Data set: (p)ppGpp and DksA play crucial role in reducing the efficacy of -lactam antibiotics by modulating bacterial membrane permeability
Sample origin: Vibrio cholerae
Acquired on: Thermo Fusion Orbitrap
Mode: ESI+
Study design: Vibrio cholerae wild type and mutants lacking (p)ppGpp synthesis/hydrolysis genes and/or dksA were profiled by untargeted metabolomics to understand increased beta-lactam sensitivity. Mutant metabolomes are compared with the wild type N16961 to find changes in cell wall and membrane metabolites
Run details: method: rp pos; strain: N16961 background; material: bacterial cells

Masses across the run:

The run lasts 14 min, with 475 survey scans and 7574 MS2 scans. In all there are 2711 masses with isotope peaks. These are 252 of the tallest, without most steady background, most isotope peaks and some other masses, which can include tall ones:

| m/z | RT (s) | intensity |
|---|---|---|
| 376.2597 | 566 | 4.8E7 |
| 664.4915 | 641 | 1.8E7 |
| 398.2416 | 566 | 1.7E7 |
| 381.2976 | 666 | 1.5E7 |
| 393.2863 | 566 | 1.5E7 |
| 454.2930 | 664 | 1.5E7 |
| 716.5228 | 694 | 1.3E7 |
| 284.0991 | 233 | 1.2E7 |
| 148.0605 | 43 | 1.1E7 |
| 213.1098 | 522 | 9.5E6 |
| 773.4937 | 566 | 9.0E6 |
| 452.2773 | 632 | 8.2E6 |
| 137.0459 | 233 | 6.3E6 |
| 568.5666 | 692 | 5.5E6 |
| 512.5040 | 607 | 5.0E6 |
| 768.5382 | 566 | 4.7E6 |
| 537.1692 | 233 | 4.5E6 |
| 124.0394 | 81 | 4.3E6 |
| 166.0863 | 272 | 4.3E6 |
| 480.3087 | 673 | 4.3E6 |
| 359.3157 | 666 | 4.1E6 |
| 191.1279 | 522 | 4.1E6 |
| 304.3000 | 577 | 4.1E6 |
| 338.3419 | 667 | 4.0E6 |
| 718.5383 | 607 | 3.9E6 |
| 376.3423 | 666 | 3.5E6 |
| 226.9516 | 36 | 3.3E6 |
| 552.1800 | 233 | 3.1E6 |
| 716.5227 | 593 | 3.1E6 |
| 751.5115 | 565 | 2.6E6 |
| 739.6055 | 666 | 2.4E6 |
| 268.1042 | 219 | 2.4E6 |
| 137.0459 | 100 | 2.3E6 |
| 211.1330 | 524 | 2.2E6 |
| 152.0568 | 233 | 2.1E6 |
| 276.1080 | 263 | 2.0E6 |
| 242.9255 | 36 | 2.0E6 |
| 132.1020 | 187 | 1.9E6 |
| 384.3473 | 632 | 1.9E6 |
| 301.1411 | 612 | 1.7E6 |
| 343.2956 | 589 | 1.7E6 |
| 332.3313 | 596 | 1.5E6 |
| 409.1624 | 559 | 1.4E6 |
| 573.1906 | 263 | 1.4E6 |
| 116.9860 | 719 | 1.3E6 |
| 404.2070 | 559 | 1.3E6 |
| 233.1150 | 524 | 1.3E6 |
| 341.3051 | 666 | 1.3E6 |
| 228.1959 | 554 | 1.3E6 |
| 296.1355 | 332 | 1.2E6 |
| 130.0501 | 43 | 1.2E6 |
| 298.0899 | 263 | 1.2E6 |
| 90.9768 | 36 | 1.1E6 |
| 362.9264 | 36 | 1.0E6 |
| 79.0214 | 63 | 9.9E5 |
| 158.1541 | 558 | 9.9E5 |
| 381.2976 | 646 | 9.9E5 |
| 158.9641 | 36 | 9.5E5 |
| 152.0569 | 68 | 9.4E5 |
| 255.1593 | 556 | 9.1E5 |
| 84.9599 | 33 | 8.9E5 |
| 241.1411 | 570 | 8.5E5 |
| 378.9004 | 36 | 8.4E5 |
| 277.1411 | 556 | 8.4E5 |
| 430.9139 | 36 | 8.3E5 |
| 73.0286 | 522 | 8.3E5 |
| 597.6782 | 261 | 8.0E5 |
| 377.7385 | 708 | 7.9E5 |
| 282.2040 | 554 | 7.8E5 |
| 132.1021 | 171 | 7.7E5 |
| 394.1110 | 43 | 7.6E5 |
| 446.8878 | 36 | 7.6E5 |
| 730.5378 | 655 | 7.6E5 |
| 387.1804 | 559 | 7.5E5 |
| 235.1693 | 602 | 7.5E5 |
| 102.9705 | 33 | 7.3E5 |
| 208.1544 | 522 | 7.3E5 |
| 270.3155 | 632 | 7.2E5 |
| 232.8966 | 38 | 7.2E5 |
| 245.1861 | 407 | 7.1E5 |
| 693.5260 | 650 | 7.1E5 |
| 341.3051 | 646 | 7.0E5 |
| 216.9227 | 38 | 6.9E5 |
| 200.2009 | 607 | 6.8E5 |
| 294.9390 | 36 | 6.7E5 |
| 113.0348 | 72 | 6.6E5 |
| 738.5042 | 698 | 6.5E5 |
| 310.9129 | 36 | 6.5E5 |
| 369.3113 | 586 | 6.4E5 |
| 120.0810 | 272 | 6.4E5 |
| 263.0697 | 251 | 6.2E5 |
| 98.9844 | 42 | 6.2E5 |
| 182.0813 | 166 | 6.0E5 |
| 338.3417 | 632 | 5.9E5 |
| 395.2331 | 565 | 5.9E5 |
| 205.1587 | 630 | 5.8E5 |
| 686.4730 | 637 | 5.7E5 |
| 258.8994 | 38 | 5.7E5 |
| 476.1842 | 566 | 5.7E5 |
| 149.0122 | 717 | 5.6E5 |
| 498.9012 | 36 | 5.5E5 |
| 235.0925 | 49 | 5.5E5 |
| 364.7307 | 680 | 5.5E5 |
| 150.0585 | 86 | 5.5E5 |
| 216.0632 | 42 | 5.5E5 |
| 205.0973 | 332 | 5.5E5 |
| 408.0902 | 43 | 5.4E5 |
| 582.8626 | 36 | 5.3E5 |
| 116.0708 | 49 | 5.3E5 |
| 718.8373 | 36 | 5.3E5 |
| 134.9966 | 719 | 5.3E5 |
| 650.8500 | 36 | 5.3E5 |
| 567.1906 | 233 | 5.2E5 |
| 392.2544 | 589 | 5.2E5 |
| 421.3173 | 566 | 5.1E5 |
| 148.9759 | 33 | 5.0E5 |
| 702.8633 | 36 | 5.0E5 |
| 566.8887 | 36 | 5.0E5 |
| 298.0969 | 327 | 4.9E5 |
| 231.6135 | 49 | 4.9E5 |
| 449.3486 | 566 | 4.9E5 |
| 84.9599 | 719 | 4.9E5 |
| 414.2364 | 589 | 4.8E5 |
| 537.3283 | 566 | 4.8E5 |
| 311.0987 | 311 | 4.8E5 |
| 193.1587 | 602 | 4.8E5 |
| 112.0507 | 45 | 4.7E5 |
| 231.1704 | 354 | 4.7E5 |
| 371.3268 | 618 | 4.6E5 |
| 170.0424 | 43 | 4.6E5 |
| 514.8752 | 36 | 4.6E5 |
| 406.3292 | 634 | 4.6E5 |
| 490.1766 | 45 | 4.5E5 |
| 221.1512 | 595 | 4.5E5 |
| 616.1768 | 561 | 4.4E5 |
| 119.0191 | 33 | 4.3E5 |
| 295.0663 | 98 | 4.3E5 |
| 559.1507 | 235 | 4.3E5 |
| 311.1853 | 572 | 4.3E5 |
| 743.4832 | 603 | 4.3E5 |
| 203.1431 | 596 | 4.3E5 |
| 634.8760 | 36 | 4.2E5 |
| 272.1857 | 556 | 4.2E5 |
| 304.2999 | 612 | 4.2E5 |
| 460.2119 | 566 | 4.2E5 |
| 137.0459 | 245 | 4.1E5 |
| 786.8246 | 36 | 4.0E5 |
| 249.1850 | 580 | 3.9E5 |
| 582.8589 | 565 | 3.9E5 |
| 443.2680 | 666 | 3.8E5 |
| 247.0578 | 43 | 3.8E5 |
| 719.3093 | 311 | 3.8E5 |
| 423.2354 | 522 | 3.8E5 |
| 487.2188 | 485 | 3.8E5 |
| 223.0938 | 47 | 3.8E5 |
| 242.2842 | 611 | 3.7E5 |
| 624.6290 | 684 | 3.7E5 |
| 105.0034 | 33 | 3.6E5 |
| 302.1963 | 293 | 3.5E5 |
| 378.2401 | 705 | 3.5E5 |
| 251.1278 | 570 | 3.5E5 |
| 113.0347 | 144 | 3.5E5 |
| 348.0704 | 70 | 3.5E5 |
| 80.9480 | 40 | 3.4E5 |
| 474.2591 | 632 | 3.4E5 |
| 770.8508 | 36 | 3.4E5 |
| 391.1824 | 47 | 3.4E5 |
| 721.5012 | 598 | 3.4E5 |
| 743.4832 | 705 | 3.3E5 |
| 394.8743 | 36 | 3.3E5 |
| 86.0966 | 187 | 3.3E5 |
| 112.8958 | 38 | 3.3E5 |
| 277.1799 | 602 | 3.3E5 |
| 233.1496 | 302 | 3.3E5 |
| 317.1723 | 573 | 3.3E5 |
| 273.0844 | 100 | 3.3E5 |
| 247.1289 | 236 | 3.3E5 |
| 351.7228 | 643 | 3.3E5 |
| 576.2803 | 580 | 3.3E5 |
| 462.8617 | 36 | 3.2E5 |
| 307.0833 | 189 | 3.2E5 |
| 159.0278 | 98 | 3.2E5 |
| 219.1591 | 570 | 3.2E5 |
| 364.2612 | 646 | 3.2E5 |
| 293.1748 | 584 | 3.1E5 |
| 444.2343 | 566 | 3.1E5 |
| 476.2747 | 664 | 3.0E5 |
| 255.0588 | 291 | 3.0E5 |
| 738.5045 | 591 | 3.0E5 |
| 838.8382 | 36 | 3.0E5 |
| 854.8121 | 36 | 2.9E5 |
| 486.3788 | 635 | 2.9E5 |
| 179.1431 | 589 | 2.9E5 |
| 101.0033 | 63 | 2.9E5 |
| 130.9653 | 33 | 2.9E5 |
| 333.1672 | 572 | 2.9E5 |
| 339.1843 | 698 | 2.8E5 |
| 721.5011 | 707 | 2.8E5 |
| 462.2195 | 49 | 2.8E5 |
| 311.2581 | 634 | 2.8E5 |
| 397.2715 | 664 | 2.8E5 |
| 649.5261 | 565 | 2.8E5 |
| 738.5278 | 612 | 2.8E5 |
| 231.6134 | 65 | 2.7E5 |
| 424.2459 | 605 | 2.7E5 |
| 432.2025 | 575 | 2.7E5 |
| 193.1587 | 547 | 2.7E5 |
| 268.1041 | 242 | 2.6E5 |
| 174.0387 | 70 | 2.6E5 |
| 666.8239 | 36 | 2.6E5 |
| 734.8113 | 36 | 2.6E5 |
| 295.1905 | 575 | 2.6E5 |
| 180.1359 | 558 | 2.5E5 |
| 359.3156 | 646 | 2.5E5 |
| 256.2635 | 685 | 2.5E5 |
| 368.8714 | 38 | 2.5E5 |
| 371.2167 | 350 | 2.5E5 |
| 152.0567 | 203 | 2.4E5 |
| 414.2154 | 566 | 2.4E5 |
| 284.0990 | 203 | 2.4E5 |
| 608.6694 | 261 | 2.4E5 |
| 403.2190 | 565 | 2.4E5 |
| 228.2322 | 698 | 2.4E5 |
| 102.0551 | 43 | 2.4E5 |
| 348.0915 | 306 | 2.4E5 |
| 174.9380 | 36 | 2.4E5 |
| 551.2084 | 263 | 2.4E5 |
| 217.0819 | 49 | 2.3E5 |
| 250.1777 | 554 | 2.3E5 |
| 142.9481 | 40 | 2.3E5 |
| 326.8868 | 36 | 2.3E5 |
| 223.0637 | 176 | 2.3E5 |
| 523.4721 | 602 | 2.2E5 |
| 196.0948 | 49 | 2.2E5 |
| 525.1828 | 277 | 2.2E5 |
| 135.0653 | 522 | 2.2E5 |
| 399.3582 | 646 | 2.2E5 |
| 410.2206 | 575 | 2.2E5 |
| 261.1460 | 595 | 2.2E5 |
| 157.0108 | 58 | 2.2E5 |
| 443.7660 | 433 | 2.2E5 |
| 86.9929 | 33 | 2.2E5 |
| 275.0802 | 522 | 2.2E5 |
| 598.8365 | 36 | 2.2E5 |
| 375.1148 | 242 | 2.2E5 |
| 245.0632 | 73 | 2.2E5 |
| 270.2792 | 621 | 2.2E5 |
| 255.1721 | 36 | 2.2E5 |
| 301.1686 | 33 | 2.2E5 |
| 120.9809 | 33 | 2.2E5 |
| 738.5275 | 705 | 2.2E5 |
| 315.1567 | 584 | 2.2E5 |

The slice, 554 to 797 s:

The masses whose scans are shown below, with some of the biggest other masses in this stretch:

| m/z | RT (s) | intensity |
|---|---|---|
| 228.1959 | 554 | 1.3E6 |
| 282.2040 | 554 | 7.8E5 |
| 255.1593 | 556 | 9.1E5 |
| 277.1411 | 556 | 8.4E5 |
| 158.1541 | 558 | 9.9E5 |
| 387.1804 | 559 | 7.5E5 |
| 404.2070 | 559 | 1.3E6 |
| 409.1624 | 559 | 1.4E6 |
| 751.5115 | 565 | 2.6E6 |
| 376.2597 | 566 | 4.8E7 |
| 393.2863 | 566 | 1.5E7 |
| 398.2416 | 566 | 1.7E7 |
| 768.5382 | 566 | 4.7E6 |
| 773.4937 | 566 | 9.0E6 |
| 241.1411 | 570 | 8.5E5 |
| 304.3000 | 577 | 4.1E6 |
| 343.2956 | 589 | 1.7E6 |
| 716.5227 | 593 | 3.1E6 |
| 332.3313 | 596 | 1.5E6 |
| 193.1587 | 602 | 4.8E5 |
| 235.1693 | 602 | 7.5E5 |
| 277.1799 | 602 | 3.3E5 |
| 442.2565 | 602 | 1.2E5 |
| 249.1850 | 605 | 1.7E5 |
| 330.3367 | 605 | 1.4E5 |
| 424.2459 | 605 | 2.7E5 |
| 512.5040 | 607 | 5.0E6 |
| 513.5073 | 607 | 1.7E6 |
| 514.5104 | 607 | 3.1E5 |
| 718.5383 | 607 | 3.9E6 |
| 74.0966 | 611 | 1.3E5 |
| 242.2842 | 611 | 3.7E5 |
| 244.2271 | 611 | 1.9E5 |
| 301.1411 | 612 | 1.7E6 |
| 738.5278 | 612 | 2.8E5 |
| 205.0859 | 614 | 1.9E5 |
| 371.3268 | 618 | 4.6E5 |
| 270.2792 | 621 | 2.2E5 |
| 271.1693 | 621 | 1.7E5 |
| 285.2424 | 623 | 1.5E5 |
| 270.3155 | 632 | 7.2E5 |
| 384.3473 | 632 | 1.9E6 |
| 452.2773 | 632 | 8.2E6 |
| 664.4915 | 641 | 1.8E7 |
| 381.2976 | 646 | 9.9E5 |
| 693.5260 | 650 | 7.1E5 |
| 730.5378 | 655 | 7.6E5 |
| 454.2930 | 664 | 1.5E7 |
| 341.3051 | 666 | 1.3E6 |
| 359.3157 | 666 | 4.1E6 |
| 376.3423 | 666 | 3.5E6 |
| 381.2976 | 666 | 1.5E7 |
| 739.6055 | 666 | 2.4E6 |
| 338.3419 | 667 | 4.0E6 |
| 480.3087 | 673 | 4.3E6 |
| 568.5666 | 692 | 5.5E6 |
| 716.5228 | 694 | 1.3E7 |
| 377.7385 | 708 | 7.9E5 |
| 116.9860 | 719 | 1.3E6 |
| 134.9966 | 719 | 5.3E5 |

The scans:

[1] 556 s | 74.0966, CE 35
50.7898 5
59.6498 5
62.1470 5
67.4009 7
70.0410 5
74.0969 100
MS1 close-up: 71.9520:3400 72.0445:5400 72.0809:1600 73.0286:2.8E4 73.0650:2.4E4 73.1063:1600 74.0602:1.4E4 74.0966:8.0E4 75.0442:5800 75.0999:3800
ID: Ion formula probably C4H12N+. This scan alone may not settle the call.

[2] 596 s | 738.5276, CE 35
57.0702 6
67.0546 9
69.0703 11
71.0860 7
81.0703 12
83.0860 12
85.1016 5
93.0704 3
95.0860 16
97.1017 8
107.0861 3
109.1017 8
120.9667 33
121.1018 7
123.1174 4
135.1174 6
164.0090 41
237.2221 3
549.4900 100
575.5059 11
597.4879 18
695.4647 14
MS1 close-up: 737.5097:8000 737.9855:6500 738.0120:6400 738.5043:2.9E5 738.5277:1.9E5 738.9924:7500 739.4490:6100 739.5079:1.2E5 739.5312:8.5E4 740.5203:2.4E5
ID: Likely formula C38H73O10P ([M+NH4]+, ion C38H77NO10P+). Estimated probability 0.95. Class: Glycerophospholipids.
Peak formulas, by exact mass:
- 57.0702: C4H9+
- 67.0546: C5H7+
- 69.0703: C5H9+
- 71.0860: C5H11+
- 81.0703: C6H9+
- 83.0860: C6H11+
- 85.1016: C6H13+
- 95.0860: C7H11+
- 97.1017: C7H13+
- 109.1017: C8H13+
- 121.1018: C9H13+
- 123.1174: C9H15+
- 135.1174: C10H15+
- 549.4900: C35H65O4+
- 575.5059: C37H67O4+
- 597.4879: C32H70O7P+ (loss of C6H7NO3)

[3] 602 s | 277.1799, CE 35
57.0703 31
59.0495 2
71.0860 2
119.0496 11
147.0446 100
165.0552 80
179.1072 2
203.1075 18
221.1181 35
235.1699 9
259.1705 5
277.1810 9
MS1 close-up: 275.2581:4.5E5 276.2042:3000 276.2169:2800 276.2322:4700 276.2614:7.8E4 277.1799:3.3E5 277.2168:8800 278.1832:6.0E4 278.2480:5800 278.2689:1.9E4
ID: The ion is C17H25O3+. Estimated probability 1.00. Class: Cinnamic acids and derivatives.
Peak formulas, by exact mass:
- 57.0703: C4H9+
- 119.0496: C8H7O+ (loss of C9H18O2)
- 147.0446: C9H7O2+ (loss of C8H18O)
- 165.0552: C9H9O3+ (loss of C8H16)
- 203.1075: C13H15O2+ (loss of C4H10O)
- 221.1181: C13H17O3+ (loss of C4H8)
- 235.1699: C15H23O2+ (loss of C2H2O)
- 259.1705: C17H23O2+ (loss of H2O)
- 277.1810: C17H25O3+ (precursor)

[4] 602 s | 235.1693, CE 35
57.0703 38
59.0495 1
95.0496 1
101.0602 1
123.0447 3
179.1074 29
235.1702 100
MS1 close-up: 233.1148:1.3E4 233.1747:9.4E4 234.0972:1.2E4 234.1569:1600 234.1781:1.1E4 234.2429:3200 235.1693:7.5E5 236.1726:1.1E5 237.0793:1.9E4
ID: The ion is C15H23O2+. Estimated probability 1.00.
Peak formulas, by exact mass:
- 57.0703: C4H9+ (loss of C11H14O2)
- 123.0447: C7H7O2+ (loss of C8H16)
- 179.1074: C11H15O2+ (loss of C4H8)
- 235.1702: C15H23O2+ (precursor)

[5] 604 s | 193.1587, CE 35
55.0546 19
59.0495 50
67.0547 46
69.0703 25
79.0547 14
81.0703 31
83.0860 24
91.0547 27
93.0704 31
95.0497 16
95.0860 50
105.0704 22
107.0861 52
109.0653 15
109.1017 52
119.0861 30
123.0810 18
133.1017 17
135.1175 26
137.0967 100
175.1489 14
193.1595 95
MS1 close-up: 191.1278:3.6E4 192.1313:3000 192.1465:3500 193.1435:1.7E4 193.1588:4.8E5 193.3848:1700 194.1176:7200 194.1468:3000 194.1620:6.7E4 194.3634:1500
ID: Likely formula C13H20O ([M+H]+, ion C13H21O+). Estimated probability 0.72.
Peak formulas, by exact mass:
- 55.0546: C4H7+ (loss of C9H14O)
- 59.0495: C3H7O+ (loss of C10H14)
- 67.0547: C5H7+ (loss of C8H14O)
- 69.0703: C5H9+ (loss of C8H12O)
- 79.0547: C6H7+ (loss of C7H14O)
- 81.0703: C6H9+ (loss of C7H12O)
- 83.0860: C6H11+ (loss of C7H10O)
- 91.0547: C7H7+ (loss of C6H14O)
- 93.0704: C7H9+ (loss of C6H12O)
- 95.0497: C6H7O+ (loss of C7H14)
- 95.0860: C7H11+ (loss of C6H10O)
- 105.0704: C8H9+ (loss of C5H12O)
- 107.0861: C8H11+ (loss of C5H10O)
- 109.0653: C7H9O+ (loss of C6H12)
- 109.1017: C8H13+ (loss of C5H8O)
- 119.0861: C9H11+ (loss of C4H10O)
- 123.0810: C8H11O+ (loss of C5H10)
- 133.1017: C10H13+ (loss of C3H8O)
- 135.1175: C10H15+ (loss of C3H6O)
- 137.0967: C9H13O+ (loss of C4H8)
- 175.1489: C13H19+ (loss of H2O)
- 193.1595: C13H21O+ (precursor)

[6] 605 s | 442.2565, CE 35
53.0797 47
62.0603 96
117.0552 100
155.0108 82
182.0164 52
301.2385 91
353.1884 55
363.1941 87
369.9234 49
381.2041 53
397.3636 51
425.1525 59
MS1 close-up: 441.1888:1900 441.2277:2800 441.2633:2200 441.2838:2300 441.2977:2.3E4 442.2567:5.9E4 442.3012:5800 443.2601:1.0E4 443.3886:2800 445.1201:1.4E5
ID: The ion is C19H41NO8P+. Another ion of the same compound would help confirm this. Estimated probability 0.90.
Peak formulas, by exact mass:
- 62.0603: C2H8NO+
- 117.0552: C5H9O3+
- 155.0108: C3H8O5P+
- 301.2385: C17H33O4+ (loss of C2H8NO4P)
- 353.1884: C19H30O4P+
- 363.1941: C17H32O6P+

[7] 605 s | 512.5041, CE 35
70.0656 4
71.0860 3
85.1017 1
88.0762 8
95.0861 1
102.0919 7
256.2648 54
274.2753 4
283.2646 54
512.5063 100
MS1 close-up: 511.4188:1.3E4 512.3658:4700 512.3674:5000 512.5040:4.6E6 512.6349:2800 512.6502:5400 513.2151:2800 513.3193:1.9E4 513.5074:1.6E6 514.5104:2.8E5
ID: The ion is C32H66NO3+. Estimated probability 0.99.
Peak formulas, by exact mass:
- 70.0656: C4H8N+
- 71.0860: C5H11+
- 88.0762: C4H10NO+
- 102.0919: C5H12NO+
- 256.2648: C16H34NO+
- 274.2753: C16H36NO2+
- 283.2646: C18H35O2+
- 512.5063: C32H66NO3+ (precursor)

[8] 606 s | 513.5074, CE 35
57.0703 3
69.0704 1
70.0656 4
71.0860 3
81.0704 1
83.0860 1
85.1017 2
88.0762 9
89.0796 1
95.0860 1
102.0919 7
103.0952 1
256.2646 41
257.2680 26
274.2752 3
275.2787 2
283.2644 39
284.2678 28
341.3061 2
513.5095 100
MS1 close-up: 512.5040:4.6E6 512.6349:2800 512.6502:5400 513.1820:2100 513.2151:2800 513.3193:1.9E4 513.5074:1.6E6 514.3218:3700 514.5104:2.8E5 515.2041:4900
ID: The ion is C32H66NO3+. What was isolated is the M+1 isotope of that ion. Estimated probability 0.97.

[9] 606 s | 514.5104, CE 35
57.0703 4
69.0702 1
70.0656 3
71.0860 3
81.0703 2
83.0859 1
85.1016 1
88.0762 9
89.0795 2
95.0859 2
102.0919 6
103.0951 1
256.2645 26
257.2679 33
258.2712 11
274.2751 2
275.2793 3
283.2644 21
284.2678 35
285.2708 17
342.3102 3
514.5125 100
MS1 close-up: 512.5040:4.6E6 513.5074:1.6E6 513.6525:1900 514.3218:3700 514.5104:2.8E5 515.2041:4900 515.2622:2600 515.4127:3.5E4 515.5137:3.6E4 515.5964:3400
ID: Ion formula probably C32H66NO3+. What was isolated is the M+2 isotope of that ion.

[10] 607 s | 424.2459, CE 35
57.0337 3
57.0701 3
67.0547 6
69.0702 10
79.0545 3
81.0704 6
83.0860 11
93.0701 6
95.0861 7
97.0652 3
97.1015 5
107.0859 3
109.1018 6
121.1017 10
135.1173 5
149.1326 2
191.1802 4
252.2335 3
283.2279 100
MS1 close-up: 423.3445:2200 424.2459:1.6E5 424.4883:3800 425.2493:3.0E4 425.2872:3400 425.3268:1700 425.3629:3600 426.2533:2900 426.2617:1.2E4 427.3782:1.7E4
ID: [M+H]+ of LPE 14:1, C19H38NO7P (rule-based lipid annotation).
Peak formulas, by exact mass:
- 67.0547: C5H7+
- 69.0702: C5H9+
- 81.0704: C6H9+
- 83.0860: C6H11+
- 93.0701: C7H9+
- 95.0861: C7H11+
- 97.1015: C7H13+
- 109.1018: C8H13+
- 121.1017: C9H13+
- 135.1173: C10H15+
- 283.2279: C17H31O3+ (loss of C2H8NO4P)

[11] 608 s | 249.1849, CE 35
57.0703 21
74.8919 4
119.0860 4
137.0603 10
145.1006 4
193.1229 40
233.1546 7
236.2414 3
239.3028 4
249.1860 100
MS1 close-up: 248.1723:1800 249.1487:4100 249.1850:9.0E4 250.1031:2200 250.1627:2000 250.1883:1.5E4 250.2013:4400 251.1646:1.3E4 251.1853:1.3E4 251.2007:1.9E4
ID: The ion is C16H25O2+. Estimated probability 1.00.
Peak formulas, by exact mass:
- 57.0703: C4H9+ (loss of C12H16O2)
- 119.0860: C9H11+ (loss of C7H14O2)
- 137.0603: C8H9O2+ (loss of C8H16)
- 193.1229: C12H17O2+ (loss of C4H8)
- 233.1546: C15H21O2+ (loss of CH4)
- 249.1860: C16H25O2+ (precursor)

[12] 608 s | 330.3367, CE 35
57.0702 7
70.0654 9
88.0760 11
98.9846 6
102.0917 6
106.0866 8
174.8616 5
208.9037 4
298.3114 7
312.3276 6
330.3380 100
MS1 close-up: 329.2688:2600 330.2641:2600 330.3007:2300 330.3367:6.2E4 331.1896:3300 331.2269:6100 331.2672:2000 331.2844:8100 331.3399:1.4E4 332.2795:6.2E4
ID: The ion is C20H44NO2+. Estimated probability 1.00.
Peak formulas, by exact mass:
- 57.0702: C4H9+
- 298.3114: C19H40NO+ (loss of CH4O)
- 312.3276: C20H42NO+ (loss of H2O)
- 330.3380: C20H44NO2+ (precursor)

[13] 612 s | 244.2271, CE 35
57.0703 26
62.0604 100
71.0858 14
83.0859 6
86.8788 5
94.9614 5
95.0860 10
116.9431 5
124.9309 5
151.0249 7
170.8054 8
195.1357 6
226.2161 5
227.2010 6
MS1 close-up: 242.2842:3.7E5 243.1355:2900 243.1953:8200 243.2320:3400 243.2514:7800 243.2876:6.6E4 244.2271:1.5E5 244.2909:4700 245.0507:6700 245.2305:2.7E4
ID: N-acylethanolamine; NAE 12:0; C14H29NO2; [M+H]+.
Peak formulas, by exact mass:
- 57.0703: C4H9+ (loss of C10H21NO2)
- 62.0604: C2H8NO+ (loss of C12H22O)
- 71.0858: C5H11+ (loss of C9H19NO2)
- 83.0859: C6H11+ (loss of C8H19NO2)
- 95.0860: C7H11+
- 227.2010: C14H27O2+ (loss of NH3)

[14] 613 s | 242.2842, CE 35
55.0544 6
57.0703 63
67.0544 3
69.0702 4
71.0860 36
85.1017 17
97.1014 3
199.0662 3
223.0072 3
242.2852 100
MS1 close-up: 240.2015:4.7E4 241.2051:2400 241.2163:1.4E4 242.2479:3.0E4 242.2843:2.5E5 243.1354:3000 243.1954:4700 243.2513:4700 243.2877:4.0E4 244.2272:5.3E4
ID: The ion is C16H36N+. Estimated probability 1.00. Class: Organonitrogen compounds.
Peak formulas, by exact mass:
- 55.0544: C4H7+
- 57.0703: C4H9+ (loss of C12H27N)
- 69.0702: C5H9+
- 71.0860: C5H11+ (loss of C11H25N)
- 85.1017: C6H13+ (loss of C10H23N)
- 97.1014: C7H13+
- 242.2852: C16H36N+ (precursor)

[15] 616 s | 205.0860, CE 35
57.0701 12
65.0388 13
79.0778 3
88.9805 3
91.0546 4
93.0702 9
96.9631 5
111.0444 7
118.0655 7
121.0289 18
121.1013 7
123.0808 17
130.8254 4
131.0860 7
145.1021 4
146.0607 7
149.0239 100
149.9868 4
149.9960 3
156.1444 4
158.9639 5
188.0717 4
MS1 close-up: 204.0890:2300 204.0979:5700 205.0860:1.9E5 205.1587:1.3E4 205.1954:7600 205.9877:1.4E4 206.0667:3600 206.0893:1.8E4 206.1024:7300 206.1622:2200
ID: The ion is C12H13O3+. Estimated probability 0.97. Class: Benzene and substituted derivatives.
Candidates for C12H14O4 [M+H-H2O]+, with the chance of each:
- Monobutyl phthalate, CCCCOC(=O)c1ccccc1C(=O)O, p=17%
- Diethyl phthalate, CCOC(=O)c1ccccc1C(=O)OCC, p=9%
- other, p=74%
Peak formulas, by exact mass:
- 57.0701: C4H9+ (loss of C8H4O3)
- 65.0388: C5H5+ (loss of C7H8O3)
- 93.0702: C7H9+ (loss of C5H4O3)
- 111.0444: C6H7O2+ (loss of C6H6O)
- 121.0289: C7H5O2+ (loss of C5H8O)
- 121.1013: C9H13+ (loss of C3O3)
- 123.0808: C8H11O+ (loss of C4H2O2)
- 131.0860: C10H11+ (loss of C2H2O3)
- 149.0239: C8H5O3+ (loss of C4H8)

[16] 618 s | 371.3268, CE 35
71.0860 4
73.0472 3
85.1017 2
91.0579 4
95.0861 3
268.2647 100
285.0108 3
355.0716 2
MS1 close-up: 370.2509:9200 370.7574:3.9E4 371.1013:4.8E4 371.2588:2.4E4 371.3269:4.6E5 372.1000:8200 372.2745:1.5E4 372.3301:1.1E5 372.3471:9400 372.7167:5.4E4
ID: The ion is C21H43N2O3+. Estimated probability 1.00.
Peak formulas, by exact mass:
- 268.2647: C17H34NO+ (loss of C4H9NO2)

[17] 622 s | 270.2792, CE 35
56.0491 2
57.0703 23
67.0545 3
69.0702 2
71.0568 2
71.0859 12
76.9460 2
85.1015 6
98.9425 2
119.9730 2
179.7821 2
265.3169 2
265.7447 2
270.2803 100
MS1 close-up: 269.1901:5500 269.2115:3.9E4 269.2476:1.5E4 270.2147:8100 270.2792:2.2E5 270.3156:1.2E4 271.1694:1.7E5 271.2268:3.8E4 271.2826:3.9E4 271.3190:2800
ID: The ion is C17H36NO+. Estimated probability 1.00.
Peak formulas, by exact mass:
- 56.0491: C3H6N+
- 57.0703: C4H9+
- 67.0545: C5H7+
- 69.0702: C5H9+
- 71.0859: C5H11+ (loss of C12H25NO)
- 85.1015: C6H13+ (loss of C11H23NO)
- 270.2803: C17H36NO+ (precursor)

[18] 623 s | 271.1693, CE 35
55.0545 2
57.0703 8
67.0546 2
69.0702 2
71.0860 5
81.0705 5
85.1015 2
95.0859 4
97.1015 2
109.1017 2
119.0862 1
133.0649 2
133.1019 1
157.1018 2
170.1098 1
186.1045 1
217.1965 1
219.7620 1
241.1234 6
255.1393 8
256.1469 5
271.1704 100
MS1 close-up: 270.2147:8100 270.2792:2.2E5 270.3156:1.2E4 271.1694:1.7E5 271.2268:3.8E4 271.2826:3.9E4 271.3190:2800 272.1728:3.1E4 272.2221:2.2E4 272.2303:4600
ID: Ion formula probably C18H23O2+. Estimated probability 0.73.
Peak formulas, by exact mass:
- 55.0545: C4H7+
- 57.0703: C4H9+
- 67.0546: C5H7+
- 69.0702: C5H9+
- 71.0860: C5H11+
- 81.0705: C6H9+ (loss of C12H14O2)
- 85.1015: C6H13+ (loss of C12H10O2)
- 95.0859: C7H11+ (loss of C11H12O2)
- 97.1015: C7H13+ (loss of C11H10O2)
- 109.1017: C8H13+ (loss of C10H10O2)
- 119.0862: C9H11+ (loss of C9H12O2)
- 133.0649: C9H9O+ (loss of C9H14O)
- 133.1019: C10H13+ (loss of C8H10O2)
- 157.1018: C12H13+ (loss of C6H10O2)
- 170.1098: C13H14+•
- 186.1045: C13H14O+•
- 241.1234: C16H17O2+ (loss of C2H6)
- 255.1393: C17H19O2+ (loss of CH4)
- 256.1469: C17H20O2+•
- 271.1704: C18H23O2+ (precursor)

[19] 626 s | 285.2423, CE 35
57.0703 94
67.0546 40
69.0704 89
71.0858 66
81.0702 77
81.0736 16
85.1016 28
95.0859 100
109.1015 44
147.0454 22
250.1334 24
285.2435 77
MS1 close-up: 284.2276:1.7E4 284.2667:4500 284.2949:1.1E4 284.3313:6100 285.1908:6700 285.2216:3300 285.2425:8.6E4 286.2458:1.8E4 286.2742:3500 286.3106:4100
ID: The ion is C17H33O3+. Estimated probability 1.00. Class: Glycerolipids.
Peak formulas, by exact mass:
- 57.0703: C4H9+
- 67.0546: C5H7+
- 69.0704: C5H9+
- 71.0858: C5H11+
- 81.0702: C6H9+
- 85.1016: C6H13+
- 95.0859: C7H11+ (loss of C10H22O3)
- 109.1015: C8H13+ (loss of C9H20O3)
- 285.2435: C17H33O3+ (precursor)

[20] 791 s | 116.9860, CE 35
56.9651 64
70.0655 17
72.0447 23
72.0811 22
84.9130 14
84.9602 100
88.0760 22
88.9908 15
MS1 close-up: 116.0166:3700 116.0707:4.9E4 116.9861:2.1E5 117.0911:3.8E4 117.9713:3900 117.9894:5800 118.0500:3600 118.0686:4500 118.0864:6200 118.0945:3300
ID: Reads as inorganic or metal-containing ion. This scan alone may not settle the call. Estimated probability 0.78.

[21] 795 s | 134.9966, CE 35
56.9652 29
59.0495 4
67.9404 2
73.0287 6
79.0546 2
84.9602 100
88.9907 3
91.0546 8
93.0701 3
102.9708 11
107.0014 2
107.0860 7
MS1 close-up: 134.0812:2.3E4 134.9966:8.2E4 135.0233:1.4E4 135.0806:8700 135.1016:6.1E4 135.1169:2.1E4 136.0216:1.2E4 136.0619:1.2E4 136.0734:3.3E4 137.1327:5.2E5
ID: Reads as calcium adduct ion (CaC2H7O4+). Estimated probability 0.78. The spectrum may be mixed.

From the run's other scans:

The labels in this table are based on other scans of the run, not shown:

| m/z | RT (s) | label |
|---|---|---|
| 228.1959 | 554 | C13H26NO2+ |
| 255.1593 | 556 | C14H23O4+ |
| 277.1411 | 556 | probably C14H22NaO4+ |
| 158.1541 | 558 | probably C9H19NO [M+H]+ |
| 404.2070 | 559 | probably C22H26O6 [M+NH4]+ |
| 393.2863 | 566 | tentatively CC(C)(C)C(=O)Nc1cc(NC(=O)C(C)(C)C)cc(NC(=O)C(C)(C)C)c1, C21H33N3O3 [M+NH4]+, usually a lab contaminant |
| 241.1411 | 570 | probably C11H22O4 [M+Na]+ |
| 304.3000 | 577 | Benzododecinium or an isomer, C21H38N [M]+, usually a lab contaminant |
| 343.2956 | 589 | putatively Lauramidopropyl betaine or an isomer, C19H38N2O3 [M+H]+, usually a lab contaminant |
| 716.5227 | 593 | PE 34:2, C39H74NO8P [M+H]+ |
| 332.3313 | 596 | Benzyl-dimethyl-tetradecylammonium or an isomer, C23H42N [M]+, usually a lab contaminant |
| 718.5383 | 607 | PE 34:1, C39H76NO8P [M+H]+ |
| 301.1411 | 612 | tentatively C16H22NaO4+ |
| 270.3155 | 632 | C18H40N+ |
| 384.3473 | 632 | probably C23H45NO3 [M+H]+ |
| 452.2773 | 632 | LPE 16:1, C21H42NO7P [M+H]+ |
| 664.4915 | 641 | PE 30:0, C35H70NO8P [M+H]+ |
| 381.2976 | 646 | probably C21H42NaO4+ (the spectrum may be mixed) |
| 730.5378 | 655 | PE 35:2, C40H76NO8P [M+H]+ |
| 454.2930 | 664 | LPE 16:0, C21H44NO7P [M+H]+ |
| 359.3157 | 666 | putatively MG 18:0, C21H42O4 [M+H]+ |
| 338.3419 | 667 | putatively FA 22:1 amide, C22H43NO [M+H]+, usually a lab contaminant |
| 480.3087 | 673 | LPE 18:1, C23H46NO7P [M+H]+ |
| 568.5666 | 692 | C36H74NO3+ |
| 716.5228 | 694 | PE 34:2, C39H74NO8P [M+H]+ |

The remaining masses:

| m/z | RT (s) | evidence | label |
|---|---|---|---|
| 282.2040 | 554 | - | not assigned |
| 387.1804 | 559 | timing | probably [M+H]+ of the molecule that gives 404.2070 (C22H26O6) |
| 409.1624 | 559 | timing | probably [M+Na]+ of the molecule that gives 404.2070 (C22H26O6) |
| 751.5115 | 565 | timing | probably [2M+H]+ of the molecule that gives 393.2863 (C21H33N3O3), usually a lab contaminant |
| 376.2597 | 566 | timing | probably [M+H]+ of the molecule that gives 393.2863 (C21H33N3O3), usually a lab contaminant |
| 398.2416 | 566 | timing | probably [M+Na]+ of the molecule that gives 393.2863 (C21H33N3O3), usually a lab contaminant |
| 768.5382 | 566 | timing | probably [2M+NH4]+ of the molecule that gives 393.2863 (C21H33N3O3), usually a lab contaminant |
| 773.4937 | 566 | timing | probably [2M+Na]+ of the molecule that gives 393.2863 (C21H33N3O3), usually a lab contaminant |
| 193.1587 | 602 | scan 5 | probably C13H20O [M+H]+ |
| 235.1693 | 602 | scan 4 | C15H23O2+ |
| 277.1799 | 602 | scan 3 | C17H25O3+ |
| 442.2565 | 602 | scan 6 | probably C19H41NO8P+ |
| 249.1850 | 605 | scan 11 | C16H25O2+ |
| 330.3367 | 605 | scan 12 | C20H44NO2+ |
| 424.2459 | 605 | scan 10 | LPE 14:1, C19H38NO7P [M+H]+ |
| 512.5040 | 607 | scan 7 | C32H66NO3+ |
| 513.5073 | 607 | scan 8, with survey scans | probably an isotope peak of 512.5040 |
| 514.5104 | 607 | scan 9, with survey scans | probably an isotope peak of 512.5040 |
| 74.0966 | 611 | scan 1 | tentatively C4H12N+ |
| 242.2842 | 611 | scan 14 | C16H36N+ |
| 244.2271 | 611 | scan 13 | NAE 12:0, C14H29NO2 [M+H]+ |
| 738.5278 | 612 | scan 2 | probably C38H73O10P [M+NH4]+ |
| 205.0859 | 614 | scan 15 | C12H13O3+ |
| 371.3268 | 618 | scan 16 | C21H43N2O3+ |
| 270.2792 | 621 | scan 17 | C17H36NO+ |
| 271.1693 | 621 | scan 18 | tentatively C18H23O2+ |
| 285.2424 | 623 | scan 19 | C17H33O3+ |
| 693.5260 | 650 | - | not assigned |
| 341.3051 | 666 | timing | probably [M+H-H2O]+ of the molecule that gives 359.3157 (putatively MG 18:0) |
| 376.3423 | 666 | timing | probably [M+NH4]+ of the molecule that gives 359.3157 (putatively MG 18:0) |
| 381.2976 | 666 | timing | probably [M+Na]+ of the molecule that gives 359.3157 (putatively MG 18:0) |
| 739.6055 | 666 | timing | probably [2M+Na]+ of the molecule that gives 359.3157 (putatively MG 18:0) |
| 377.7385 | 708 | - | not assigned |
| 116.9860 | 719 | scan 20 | probably an inorganic or metal-containing ion |
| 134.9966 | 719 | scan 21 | probably a calcium adduct ion |

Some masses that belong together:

- At 559 s, 3 masses probably come from one molecule, C22H26O6: 404.2070 [M+NH4]+, 387.1804 [M+H]+ and 409.1624 [M+Na]+.
- At 566 s, 6 masses probably come from one molecule, tentatively CC(C)(C)C(=O)Nc1cc(NC(=O)C(C)(C)C)cc(NC(=O)C(C)(C)C)c1 (C21H33N3O3), usually a lab contaminant: 393.2863 [M+NH4]+, 376.2597 [M+H]+, 398.2416 [M+Na]+, 751.5115 [2M+H]+, 773.4937 [2M+Na]+ and 768.5382 [2M+NH4]+.
- At 666 s, 5 masses probably come from one molecule, putatively MG 18:0 (C21H42O4): 359.3157 [M+H]+, 381.2976 [M+Na]+, 376.3423 [M+NH4]+, 341.3051 [M+H-H2O]+ and 739.6055 [2M+Na]+.